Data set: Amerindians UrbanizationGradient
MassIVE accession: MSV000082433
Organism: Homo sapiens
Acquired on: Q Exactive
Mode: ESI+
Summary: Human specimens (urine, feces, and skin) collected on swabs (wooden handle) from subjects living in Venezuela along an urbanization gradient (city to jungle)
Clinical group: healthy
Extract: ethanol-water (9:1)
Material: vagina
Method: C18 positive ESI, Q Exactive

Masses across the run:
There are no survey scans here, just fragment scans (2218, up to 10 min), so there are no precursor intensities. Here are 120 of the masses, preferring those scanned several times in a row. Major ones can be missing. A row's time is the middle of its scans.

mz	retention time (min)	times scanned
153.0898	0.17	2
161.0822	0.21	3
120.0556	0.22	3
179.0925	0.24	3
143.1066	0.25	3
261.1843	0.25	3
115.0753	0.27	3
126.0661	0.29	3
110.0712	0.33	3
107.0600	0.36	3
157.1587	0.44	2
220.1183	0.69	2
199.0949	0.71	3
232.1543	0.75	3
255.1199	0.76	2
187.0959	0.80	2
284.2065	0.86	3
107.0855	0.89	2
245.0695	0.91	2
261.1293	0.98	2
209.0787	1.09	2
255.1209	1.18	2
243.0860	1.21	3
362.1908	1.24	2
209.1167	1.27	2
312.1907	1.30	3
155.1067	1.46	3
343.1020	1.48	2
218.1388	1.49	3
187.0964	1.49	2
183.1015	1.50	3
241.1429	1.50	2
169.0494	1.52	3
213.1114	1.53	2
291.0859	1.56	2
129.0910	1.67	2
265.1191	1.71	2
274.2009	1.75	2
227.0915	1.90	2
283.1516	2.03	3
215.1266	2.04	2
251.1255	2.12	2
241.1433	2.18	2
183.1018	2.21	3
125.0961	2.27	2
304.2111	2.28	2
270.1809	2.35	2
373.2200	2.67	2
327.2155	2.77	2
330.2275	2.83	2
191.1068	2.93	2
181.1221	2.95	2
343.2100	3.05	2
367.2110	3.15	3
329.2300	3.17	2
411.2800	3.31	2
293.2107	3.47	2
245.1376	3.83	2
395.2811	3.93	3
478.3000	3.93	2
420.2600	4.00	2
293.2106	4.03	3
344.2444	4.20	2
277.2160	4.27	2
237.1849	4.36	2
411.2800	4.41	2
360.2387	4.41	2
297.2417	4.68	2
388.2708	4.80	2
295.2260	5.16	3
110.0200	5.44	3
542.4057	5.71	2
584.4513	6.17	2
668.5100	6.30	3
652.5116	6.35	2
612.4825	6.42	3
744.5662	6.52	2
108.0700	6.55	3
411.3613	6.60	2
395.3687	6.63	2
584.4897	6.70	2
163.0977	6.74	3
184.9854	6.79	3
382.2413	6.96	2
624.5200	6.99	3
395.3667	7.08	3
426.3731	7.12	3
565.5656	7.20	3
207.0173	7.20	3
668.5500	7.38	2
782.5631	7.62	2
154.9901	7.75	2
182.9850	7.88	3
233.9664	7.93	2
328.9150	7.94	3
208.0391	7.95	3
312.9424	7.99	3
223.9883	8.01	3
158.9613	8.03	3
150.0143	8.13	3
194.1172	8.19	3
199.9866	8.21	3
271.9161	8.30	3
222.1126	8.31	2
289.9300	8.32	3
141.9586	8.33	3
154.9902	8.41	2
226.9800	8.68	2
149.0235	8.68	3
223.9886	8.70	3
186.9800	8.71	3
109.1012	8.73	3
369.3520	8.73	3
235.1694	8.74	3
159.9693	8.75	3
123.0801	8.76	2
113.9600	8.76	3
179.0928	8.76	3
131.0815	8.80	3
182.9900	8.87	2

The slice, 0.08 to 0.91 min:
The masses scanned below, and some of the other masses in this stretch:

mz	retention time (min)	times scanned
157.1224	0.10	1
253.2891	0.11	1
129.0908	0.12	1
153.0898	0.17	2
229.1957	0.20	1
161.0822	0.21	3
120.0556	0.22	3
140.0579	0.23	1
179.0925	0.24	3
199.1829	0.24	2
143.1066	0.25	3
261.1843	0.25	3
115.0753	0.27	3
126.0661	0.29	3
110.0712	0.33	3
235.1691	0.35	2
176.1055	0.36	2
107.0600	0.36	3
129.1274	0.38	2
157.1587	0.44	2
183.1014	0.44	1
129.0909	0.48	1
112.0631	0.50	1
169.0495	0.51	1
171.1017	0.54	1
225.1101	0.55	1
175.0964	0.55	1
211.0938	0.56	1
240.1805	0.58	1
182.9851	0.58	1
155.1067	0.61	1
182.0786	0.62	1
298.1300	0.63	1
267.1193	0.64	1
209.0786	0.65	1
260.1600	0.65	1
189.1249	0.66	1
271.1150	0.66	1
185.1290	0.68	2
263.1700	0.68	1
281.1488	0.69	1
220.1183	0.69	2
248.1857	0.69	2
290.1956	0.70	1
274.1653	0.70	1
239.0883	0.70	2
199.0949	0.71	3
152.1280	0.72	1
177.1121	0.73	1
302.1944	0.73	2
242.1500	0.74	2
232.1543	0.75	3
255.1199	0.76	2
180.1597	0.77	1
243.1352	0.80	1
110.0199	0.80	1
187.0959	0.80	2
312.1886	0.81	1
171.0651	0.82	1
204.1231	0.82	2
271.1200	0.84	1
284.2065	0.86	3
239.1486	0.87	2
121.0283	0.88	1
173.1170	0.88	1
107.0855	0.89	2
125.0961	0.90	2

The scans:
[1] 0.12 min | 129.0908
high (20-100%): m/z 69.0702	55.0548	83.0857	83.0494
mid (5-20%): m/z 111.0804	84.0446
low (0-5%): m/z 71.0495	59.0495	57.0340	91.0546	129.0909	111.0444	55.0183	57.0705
Ion C7H13O2+, likely [M+H]+ of C7H12O2; structure open.
Assigned peaks:
- 129.0909 C7H13O2+ precursor
- 111.0804 C7H11O+ (H2O lost)
- 83.0857 C6H11+ (CH2O2 lost)
- 83.0494 C5H7O+ (C2H6O lost)
- 71.0495 C4H7O+ (C3H6O lost)
- 69.0702 C5H9+ (C2H4O2 lost)
- 59.0495 C3H7O+ (C4H6O lost)
- 57.0340 C3H5O+ (C4H8O lost)
- 55.0548 C4H7+ (C3H6O2 lost)

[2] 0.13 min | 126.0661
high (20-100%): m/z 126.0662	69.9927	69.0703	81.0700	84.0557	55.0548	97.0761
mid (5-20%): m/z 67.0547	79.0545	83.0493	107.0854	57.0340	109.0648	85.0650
The ion is C5H8N3O+. This scan alone may not settle the call.

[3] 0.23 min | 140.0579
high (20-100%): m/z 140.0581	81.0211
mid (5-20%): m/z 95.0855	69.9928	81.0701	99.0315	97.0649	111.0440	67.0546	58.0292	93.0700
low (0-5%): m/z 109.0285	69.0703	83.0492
Small ions: 109.0285 C6H5O2+, 83.0492 C5H7O+, 67.0546 C5H7+. No confident formula. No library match.

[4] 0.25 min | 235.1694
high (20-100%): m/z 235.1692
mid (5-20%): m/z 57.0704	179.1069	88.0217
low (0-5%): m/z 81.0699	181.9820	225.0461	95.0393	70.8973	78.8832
Ion C15H23O2+, likely [M+H]+ of C15H22O2; structure open. This scan alone may not settle the call.
Ranked candidates for C15H22O2 [M+H]+:
- 3,5-Ditert-butyl-4-hydroxybenzaldehyde, CC(C)(C)c1cc(C=O)cc(C(C)(C)C)c1O, p=37%
- 3,5-Di-tert-butylsalicylaldehyde, CC(C)(C)c1cc(C=O)c(O)c(C(C)(C)C)c1, p=8%
- something else, p=55%
Assigned peaks:
- 235.1692 C15H23O2+ precursor
- 179.1069 C11H15O2+ (C4H8 lost)
- 81.0699 C6H9+ (C9H14O2 lost)
- 57.0704 C4H9+ (C11H14O2 lost)

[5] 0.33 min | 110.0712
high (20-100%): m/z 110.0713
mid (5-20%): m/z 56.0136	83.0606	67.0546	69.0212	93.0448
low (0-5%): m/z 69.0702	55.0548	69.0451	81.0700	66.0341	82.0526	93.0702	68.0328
Ion C5H8N3+, likely [M+H]+ of C5H7N3; structure open.

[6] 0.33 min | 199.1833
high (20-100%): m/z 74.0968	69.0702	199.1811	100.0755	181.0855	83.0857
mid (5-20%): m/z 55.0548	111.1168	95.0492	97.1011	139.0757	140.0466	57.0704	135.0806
No confident formula. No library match.

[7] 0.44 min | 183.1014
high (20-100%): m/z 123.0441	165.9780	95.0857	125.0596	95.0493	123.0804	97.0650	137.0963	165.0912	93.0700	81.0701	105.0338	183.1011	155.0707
Ion C10H15O3+, likely [M+H]+ of C10H14O3; structure open.
Assigned peaks:
- 183.1011 C10H15O3+ precursor
- 165.0912 C10H13O2+ (H2O lost)
- 155.0707 C8H11O3+ (C2H4 lost)
- 137.0963 C9H13O+ (CH2O2 lost)
- 125.0596 C7H9O2+ (C3H6O lost)
- 123.0441 C7H7O2+ (C3H8O lost)
- 105.0338 C7H5O+
- 97.0650 C6H9O+ (C4H6O2 lost)
- 95.0857 C7H11+ (C3H4O3 lost)
- 95.0493 C6H7O+ (C4H8O2 lost)
- 93.0700 C7H9+ (C3H6O3 lost)
- 81.0701 C6H9+ (C4H6O3 lost)

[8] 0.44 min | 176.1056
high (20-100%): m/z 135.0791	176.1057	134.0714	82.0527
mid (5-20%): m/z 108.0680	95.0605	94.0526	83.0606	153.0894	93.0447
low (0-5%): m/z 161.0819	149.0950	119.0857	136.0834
Small ions: 134.0714 C7H8N3+. No confident formula. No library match.

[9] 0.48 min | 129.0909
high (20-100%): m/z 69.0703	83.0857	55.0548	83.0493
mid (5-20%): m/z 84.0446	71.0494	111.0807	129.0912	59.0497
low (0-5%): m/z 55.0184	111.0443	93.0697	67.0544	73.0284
Ion C7H13O2+, likely [M+H]+ of C7H12O2; structure open.
Assigned peaks:
- 129.0912 C7H13O2+ precursor
- 111.0807 C7H11O+ (H2O lost)
- 93.0697 C7H9+ (2 H2O lost)
- 83.0857 C6H11+ (CH2O2 lost)
- 83.0493 C5H7O+ (C2H6O lost)
- 71.0494 C4H7O+ (C3H6O lost)
- 69.0703 C5H9+ (C2H4O2 lost)
- 59.0497 C3H7O+ (C4H6O lost)
- 55.0548 C4H7+ (C3H6O2 lost)
- 55.0184 C3H3O+ (C4H10O lost)

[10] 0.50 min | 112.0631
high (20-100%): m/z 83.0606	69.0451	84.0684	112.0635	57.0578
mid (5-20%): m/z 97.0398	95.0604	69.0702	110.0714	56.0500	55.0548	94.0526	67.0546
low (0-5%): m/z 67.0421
Precursor loses CO to 84.0684. Small ions: 97.0398 C4H5N2O+, 95.0604 C5H7N2+, 83.0606 C4H7N2+, 69.0451 C3H5N2+, 67.0546 C5H7+, 56.0500 C3H6N+, 55.0548 C4H7+. No confident formula. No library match.

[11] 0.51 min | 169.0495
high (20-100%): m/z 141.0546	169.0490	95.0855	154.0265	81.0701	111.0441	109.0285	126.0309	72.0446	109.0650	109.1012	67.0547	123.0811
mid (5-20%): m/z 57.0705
Ion C8H9O4+, likely [M+H]+ of C8H8O4; structure open.
Ranked candidates for C8H8O4 [M+H]+:
- 2,6-Dimethoxyquinone, COC1=CC(=O)C=C(OC)C1=O, p=22%
- 4,5-dimethoxycyclohexa-3,5-diene-1,2-dione, COC1=CC(=O)C(=O)C=C1OC, p=20%
- 2,5-Dimethoxy-1,4-benzoquinone, COC1=CC(=O)C(OC)=CC1=O, p=11%
- 2,3-Dimethoxy-1,4-benzoquinone, COC1=C(OC)C(=O)C=CC1=O, p=6%
- 3,5-dimethoxycyclohexa-3,5-diene-1,2-dione, COC1=CC(=O)C(=O)C(OC)=C1, p=4%
- something else, p=37%
Assigned peaks:
- 169.0490 C8H9O4+ precursor
- 154.0265 C7H6O4+•
- 141.0546 C7H9O3+ (CO lost)
- 126.0309 C6H6O3+•
- 111.0441 C6H7O2+ (C2H2O2 lost)
- 109.0285 C6H5O2+ (C2H4O2 lost)
- 81.0701 C6H9+ (C2O4 lost)
- 67.0547 C5H7+ (C3H2O4 lost)

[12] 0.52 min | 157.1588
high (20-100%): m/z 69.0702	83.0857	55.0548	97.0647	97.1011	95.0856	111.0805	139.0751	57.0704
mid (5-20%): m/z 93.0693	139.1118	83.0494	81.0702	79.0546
Ion C10H21O+, likely [M+H]+ of C10H20O; structure open.
Assigned peaks:
- 97.1011 C7H13+ (C3H8O lost)
- 95.0856 C7H11+
- 83.0857 C6H11+ (C4H10O lost)
- 81.0702 C6H9+
- 69.0702 C5H9+ (C5H12O lost)
- 57.0704 C4H9+ (C6H12O lost)
- 55.0548 C4H7+ (C6H14O lost)

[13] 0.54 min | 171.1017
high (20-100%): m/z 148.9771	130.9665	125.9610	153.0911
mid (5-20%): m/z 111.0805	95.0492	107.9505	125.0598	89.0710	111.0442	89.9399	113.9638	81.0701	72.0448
Ion C9H15O3+, likely [M+H]+ of C9H14O3; structure open. Much of the strong signal is not assigned to this ion.

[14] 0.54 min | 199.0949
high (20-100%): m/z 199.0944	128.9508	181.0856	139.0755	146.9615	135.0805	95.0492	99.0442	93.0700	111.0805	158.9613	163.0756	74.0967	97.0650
Precursor loses H2O to 181.0856. Small ions: 135.0805 C9H11O+, 111.0805 C7H11O+, 99.0442 C5H7O2+, 97.0650 C6H9O+, 95.0492 C6H7O+, 93.0700 C7H9+. No confident formula. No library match.

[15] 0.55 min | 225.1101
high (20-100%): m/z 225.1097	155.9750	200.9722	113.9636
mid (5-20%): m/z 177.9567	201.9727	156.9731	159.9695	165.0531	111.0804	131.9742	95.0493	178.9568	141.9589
Small ions: 111.0804 C7H11O+. No confident formula. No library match.

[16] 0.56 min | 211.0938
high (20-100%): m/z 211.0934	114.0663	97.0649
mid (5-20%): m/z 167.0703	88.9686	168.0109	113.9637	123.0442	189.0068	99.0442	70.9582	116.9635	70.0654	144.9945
Small ions: 114.0663 C4H8N3O+, 99.0442 C5H7O2+, 97.0649 C6H9O+, 70.0654 C4H8N+. Formula candidates: C7H11N6O2+ 0.25. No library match.

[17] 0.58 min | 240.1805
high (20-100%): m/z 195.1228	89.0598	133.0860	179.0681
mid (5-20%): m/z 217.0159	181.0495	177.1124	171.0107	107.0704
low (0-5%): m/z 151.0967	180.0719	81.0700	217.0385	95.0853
Tentatively 3,6,9,12-Tetraoxatetradecan-1-ol, CCOCCOCCOCCOCCO (C10H22O5, [M+NH4]+). Likely class: Organooxygen compounds.
Ranked candidates for C10H22O5 [M+NH4]+:
- 3,6,9,12-Tetraoxatetradecan-1-ol, CCOCCOCCOCCOCCO, p=70%
- something else, p=30%
Assigned peaks:
- 195.1228 C8H19O5+ (C2H7N lost)
- 177.1124 C8H17O4+
- 151.0967 C6H15O4+ (C4H11NO lost)
- 107.0704 C4H11O3+ (C6H15NO2 lost)
- 89.0598 C4H9O2+

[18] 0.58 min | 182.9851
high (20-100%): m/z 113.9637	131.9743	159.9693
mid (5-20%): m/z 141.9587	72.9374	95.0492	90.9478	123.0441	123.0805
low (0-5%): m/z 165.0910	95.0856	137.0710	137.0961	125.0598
Reads as iron adduct ion (FeC5H7N2O2+). This scan alone may not settle the call.

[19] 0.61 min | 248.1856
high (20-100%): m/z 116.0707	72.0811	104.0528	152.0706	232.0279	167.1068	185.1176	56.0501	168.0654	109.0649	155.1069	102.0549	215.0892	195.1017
Tentative composition C12H26NO4+.
Assigned peaks:
- 185.1176 C10H17O3+
- 167.1068 C10H15O2+
- 155.1069 C9H15O2+
- 109.0649 C7H9O+

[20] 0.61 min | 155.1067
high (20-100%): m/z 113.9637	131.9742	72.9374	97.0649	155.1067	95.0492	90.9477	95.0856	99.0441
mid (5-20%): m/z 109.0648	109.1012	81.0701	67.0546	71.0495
Ion C9H15O2+, likely [M+H]+ of C9H14O2; structure open. Much of the strong signal is not assigned to this ion.

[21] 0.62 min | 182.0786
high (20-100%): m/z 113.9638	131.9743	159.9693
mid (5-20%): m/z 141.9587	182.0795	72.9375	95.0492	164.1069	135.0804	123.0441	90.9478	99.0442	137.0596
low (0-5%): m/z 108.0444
The ion is C7H13NNaO3+. Another ion of the same compound would help confirm this. Much of the strong signal is not assigned to this ion.

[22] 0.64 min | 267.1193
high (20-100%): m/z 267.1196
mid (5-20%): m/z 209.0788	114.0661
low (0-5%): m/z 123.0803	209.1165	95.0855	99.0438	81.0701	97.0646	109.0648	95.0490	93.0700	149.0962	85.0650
Small ions: 114.0661 C4H8N3O+, 109.0648 C7H9O+, 95.0855 C7H11+, 93.0700 C7H9+, 85.0650 C5H9O+, 81.0701 C6H9+. No confident formula. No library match.

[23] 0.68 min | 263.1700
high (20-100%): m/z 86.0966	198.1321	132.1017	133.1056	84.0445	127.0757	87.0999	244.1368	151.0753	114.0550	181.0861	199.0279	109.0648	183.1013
Small ions: 114.0550 C5H8NO2+, 86.0966 C5H12N+, 84.0445 C4H6NO+. Often a marker: 86.0966 (leucine or isoleucine immonium), 84.0445 (glutamate or glutamine fragment); isomers are possible. No confident formula. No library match.

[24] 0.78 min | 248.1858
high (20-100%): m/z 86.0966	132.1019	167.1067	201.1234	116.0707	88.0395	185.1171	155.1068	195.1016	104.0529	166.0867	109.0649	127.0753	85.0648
Tentative composition C12H26NO4+. This scan alone may not settle the call.
Assigned peaks:
- 185.1171 C10H17O3+
- 167.1067 C10H15O2+
- 155.1068 C9H15O2+
- 127.0753 C7H11O2+
- 109.0649 C7H9O+
- 85.0648 C5H9O+ (C7H17NO3 lost)

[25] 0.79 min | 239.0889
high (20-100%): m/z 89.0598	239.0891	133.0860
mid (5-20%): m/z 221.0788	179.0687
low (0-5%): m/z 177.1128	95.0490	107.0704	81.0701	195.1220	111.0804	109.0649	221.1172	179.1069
Ion C10H16NaO5+, likely [M+Na]+ of C10H16O5; structure open. This scan alone may not settle the call.
Assigned peaks:
- 239.0891 C10H16NaO5+ precursor
- 221.0788 C10H14NaO4+ (H2O lost)
- 179.0687 C8H12NaO3+ (C2H4O2 lost)
- 89.0598 C4H9O2+ (C6H7NaO3 lost)

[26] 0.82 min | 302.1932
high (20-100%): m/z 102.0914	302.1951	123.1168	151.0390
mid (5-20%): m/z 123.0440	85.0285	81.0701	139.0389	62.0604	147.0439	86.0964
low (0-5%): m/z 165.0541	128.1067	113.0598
Small ions: 123.1168 C9H15+, 102.0914 C5H12NO+, 86.0964 C5H12N+, 85.0285 C4H5O2+, 81.0701 C6H9+, 62.0604 C2H8NO+. No confident formula. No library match.

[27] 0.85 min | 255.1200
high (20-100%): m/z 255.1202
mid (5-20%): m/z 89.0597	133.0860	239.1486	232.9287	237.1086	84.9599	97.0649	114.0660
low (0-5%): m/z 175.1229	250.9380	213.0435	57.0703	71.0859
Ion C11H20NaO5+, likely [M+Na]+ of C11H20O5; structure open.

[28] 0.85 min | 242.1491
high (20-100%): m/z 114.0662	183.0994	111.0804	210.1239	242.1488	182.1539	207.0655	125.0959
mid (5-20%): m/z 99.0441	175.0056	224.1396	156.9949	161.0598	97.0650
Tentative composition C11H20N3O3+. This scan alone may not settle the call.
Assigned peaks:
- 242.1488 C11H20N3O3+ precursor
- 224.1396 C11H18N3O2+ (H2O lost)
- 210.1239 C10H16N3O2+ (CH4O lost)
- 183.0994 C8H13N3O2+•
- 114.0662 C4H8N3O+ (C7H12O2 lost)
- 111.0804 C7H11O+ (C4H9N3O2 lost)
- 99.0441 C5H7O2+ (C6H13N3O lost)
- 97.0650 C6H9O+ (C5H11N3O2 lost)

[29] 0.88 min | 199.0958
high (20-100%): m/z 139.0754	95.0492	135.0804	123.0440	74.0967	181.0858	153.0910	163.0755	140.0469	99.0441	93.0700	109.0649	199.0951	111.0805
Ion C10H15O4+, likely [M+H]+ of C10H14O4; structure open. This scan alone may not settle the call.
Assigned peaks:
- 199.0951 C10H15O4+ precursor
- 181.0858 C10H13O3+ (H2O lost)
- 163.0755 C10H11O2+ (2 H2O lost)
- 153.0910 C9H13O2+ (CH2O2 lost)
- 140.0469 C7H8O3+•
- 139.0754 C8H11O2+ (C2H4O2 lost)
- 135.0804 C9H11O+ (CH2O2 + H2O lost)
- 123.0440 C7H7O2+ (C3H8O2 lost)
- 111.0805 C7H11O+ (C3H4O3 lost)
- 109.0649 C7H9O+ (C3H6O3 lost)
- 99.0441 C5H7O2+ (C5H8O2 lost)
- 95.0492 C6H7O+ (C4H8O3 lost)
- 93.0700 C7H9+ (C3H6O4 lost)

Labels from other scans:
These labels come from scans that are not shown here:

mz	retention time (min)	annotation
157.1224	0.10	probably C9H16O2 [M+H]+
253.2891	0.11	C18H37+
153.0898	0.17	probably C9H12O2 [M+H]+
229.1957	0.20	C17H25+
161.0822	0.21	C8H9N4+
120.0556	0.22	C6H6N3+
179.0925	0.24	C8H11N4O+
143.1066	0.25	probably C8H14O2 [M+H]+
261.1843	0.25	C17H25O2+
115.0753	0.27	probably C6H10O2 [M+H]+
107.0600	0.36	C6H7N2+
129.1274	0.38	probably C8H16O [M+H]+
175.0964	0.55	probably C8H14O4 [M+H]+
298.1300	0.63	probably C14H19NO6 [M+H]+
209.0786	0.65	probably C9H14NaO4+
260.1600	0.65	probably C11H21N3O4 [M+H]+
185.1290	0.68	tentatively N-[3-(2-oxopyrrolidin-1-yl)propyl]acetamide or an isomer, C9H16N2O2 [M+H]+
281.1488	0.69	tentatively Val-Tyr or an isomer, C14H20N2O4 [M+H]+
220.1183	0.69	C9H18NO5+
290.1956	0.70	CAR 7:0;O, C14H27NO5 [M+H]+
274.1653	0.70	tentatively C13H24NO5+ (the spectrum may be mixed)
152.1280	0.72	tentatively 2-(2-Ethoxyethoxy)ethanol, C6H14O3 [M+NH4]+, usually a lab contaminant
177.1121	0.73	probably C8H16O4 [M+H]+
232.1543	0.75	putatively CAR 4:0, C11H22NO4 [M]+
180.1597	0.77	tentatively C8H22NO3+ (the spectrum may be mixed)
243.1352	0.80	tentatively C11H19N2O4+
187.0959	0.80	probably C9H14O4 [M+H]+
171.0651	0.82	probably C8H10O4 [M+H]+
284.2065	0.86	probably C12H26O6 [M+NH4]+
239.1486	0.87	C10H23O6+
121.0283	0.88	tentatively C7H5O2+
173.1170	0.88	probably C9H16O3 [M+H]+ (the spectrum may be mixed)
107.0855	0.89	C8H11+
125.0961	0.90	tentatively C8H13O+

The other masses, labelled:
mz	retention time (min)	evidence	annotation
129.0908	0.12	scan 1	probably C7H12O2 [M+H]+
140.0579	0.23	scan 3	not assigned
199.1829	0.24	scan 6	not assigned
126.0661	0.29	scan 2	probably C5H8N3O+
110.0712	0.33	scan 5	probably C5H7N3 [M+H]+
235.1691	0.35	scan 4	probably C15H22O2 [M+H]+
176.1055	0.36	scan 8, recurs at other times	not assigned (perhaps background, or a peak's tail)
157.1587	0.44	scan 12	probably C10H20O [M+H]+
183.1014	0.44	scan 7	probably C10H14O3 [M+H]+
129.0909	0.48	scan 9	probably C7H12O2 [M+H]+
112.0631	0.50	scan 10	not assigned
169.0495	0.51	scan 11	probably C8H8O4 [M+H]+
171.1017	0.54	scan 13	probably C9H14O3 [M+H]+ (the spectrum may be mixed)
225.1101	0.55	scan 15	not assigned
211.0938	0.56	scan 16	not assigned
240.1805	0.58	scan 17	tentatively 3,6,9,12-Tetraoxatetradecan-1-ol, C10H22O5 [M+NH4]+, usually a lab contaminant
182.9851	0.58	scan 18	probably an iron adduct ion
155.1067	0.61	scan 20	probably C9H14O2 [M+H]+ (the spectrum may be mixed)
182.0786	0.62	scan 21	probably C7H13NNaO3+ (the spectrum may be mixed)
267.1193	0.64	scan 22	not assigned
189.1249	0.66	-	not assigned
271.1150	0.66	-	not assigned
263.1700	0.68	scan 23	not assigned
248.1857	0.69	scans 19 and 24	tentatively C12H26NO4+
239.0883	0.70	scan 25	probably C10H16O5 [M+Na]+
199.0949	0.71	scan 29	probably C10H14O4 [M+H]+
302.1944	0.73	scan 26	not assigned
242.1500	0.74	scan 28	tentatively C11H20N3O3+
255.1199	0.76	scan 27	probably C11H20O5 [M+Na]+
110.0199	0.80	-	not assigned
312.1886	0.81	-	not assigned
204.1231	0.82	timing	probably [M+NH4]+ of the molecule that gives 187.0959 (C9H14O4)
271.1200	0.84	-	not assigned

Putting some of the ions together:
- At 0.80 min, 2 masses probably come from one molecule, C9H14O4: 187.0959 [M+H]+ and 204.1231 [M+NH4]+.